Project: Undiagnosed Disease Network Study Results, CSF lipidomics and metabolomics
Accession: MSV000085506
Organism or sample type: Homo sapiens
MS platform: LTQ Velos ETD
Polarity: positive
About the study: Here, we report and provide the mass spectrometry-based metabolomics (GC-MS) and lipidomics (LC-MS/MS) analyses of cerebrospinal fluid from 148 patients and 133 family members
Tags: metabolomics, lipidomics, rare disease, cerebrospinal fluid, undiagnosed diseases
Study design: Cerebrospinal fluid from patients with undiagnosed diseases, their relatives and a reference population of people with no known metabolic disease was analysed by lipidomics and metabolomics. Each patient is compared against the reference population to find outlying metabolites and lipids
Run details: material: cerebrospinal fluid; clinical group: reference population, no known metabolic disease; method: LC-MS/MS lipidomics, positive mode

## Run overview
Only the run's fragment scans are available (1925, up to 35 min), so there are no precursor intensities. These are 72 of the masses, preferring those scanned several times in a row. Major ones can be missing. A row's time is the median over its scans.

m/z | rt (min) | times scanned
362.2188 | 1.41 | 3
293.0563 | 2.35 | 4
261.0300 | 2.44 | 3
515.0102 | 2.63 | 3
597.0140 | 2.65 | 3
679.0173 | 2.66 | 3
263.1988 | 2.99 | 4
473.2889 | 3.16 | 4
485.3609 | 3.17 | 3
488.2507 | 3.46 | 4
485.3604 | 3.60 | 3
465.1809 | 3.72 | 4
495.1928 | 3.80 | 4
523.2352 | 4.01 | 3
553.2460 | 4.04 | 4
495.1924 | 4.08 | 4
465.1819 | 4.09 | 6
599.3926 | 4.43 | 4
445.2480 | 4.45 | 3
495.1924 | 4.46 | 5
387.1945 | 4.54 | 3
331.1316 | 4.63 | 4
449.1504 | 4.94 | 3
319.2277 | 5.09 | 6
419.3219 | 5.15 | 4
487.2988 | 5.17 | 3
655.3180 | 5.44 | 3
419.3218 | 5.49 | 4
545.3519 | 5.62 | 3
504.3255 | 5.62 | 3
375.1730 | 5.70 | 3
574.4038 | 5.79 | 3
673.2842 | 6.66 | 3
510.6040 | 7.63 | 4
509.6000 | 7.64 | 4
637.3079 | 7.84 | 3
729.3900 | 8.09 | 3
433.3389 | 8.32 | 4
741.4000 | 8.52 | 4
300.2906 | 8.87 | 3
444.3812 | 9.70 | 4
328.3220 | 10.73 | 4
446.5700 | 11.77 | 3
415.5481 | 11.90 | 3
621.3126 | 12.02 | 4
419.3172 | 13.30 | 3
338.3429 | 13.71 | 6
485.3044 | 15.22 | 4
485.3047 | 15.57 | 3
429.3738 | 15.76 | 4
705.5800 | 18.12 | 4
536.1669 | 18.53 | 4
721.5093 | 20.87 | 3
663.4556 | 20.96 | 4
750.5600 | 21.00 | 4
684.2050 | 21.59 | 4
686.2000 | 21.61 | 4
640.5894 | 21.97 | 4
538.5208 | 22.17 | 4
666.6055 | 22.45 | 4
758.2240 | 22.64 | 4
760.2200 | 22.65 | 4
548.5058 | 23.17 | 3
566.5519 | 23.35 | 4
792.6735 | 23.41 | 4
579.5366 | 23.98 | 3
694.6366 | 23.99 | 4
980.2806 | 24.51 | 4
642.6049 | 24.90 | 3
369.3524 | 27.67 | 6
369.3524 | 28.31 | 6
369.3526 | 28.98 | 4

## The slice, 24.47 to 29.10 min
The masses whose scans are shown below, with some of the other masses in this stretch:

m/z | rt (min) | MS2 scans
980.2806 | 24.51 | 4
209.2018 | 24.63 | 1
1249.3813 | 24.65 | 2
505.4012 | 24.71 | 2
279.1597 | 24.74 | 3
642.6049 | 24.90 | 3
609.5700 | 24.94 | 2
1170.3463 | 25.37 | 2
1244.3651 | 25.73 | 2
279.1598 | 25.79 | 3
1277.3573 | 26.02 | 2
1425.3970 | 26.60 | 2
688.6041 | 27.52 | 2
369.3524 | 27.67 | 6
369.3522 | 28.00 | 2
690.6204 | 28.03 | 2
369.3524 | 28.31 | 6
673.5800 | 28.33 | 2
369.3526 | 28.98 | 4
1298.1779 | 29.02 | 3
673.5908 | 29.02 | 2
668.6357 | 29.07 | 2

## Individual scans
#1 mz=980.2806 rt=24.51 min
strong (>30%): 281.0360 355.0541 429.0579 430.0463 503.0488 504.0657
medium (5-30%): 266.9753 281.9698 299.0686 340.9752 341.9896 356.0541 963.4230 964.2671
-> Likely siloxane background ion. A better scan would help confirm this. Estimated probability 0.93.

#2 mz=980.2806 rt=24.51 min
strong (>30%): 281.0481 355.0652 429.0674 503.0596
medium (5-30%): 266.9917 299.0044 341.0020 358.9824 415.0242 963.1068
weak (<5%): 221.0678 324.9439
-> Likely siloxane background ion. A better scan would help confirm this. Estimated probability 0.93.

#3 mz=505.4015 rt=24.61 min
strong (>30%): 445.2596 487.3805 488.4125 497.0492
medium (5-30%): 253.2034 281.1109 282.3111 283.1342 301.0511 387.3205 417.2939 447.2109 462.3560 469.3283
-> Ion formula probably C30H53N2O4+. A better scan would help confirm this.

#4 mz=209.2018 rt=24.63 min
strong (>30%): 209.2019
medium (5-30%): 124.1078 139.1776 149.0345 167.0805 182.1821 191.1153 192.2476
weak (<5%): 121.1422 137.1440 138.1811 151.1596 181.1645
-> Ion formula C13H25N2+; adduct and structure open. A better scan would help confirm this.

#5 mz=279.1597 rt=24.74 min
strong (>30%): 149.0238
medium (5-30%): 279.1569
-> C16H23O4+; most likely C16H22O4 as [M+H]+. No structure assigned. Estimated probability 0.87.
Peak assignments:
149.0238 = C8H5O3+ (loss of C8H18O)
279.1569 = precursor

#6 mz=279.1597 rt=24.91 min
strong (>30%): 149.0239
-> C16H23O4+; most likely C16H22O4 as [M+H]+. No structure assigned. Estimated probability 0.95.
Peak assignments:
149.0239 = C8H5O3+ (loss of C8H18O)
Possible structures for C16H22O4 [M+H]+ (probability):
Diisobutyl phthalate, CC(C)COC(=O)c1ccccc1C(=O)OCC(C)C: 0.25
Dibutyl phthalate, CCCCOC(=O)c1ccccc1C(=O)OCCCC: 0.06
Octyl hydrogen phthalate, CCCCCCCCOC(=O)c1ccccc1C(=O)O: 0.05
something else: 0.64

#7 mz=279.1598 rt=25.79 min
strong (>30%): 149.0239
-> C16H23O4+; most likely C16H22O4 as [M+H]+. No structure assigned. Estimated probability 0.93.
Peak assignments:
149.0239 = C8H5O3+ (loss of C8H18O)
Possible structures for C16H22O4 [M+H]+ (probability):
Diisobutyl phthalate, CC(C)COC(=O)c1ccccc1C(=O)OCC(C)C: 0.26
Octyl hydrogen phthalate, CCCCCCCCOC(=O)c1ccccc1C(=O)O: 0.06
Dibutyl phthalate, CCCCOC(=O)c1ccccc1C(=O)OCCCC: 0.06
something else: 0.62

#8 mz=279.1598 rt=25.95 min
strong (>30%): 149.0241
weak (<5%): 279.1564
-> C16H23O4+; most likely C16H22O4 as [M+H]+. No structure assigned. Estimated probability 0.95. Likely class: Benzene and substituted derivatives.
Peak assignments:
149.0241 = C8H5O3+ (loss of C8H18O)
279.1564 = precursor
Possible structures for C16H22O4 [M+H]+ (probability):
Diisobutyl phthalate, CC(C)COC(=O)c1ccccc1C(=O)OCC(C)C: 0.27
Octyl hydrogen phthalate, CCCCCCCCOC(=O)c1ccccc1C(=O)O: 0.06
Dibutyl phthalate, CCCCOC(=O)c1ccccc1C(=O)OCCCC: 0.06
something else: 0.61

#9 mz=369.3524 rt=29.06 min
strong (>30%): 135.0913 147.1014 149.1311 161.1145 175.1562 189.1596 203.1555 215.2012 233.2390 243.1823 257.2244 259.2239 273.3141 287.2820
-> Ion formula probably C27H45+. A better scan would help confirm this. Some main peaks are unassigned, so the spectrum may be mixed.

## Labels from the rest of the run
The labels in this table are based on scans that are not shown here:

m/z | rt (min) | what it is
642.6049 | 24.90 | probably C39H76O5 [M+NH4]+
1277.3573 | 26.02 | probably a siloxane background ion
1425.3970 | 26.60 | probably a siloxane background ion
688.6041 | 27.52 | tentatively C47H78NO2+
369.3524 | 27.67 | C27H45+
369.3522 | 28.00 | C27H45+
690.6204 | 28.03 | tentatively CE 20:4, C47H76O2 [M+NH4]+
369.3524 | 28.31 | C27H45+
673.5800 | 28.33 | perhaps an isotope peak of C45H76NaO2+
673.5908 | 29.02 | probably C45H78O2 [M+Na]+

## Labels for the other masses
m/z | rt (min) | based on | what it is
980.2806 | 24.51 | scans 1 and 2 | probably a siloxane background ion
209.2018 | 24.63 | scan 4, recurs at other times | probably C13H25N2+ (perhaps background, or a peak's tail)
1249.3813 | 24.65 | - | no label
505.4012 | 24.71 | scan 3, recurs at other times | tentatively C30H53N2O4+ (perhaps background, or a peak's tail)
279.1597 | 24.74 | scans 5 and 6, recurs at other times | probably C16H22O4 [M+H]+ (perhaps background, or a peak's tail)
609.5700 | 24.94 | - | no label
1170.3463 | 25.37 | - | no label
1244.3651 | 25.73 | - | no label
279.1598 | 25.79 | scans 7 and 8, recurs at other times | probably C16H22O4 [M+H]+ (perhaps background, or a peak's tail)
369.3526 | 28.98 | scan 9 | tentatively C27H45+ (the spectrum may be mixed)
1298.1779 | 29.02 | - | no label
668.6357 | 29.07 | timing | probably [M+NH4]+ of the molecule that gives 673.5908 (C45H78O2)

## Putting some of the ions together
- At 29.02 min, 2 masses probably come from one molecule, C45H78O2: 673.5908 [M+Na]+ and 668.6357 [M+NH4]+.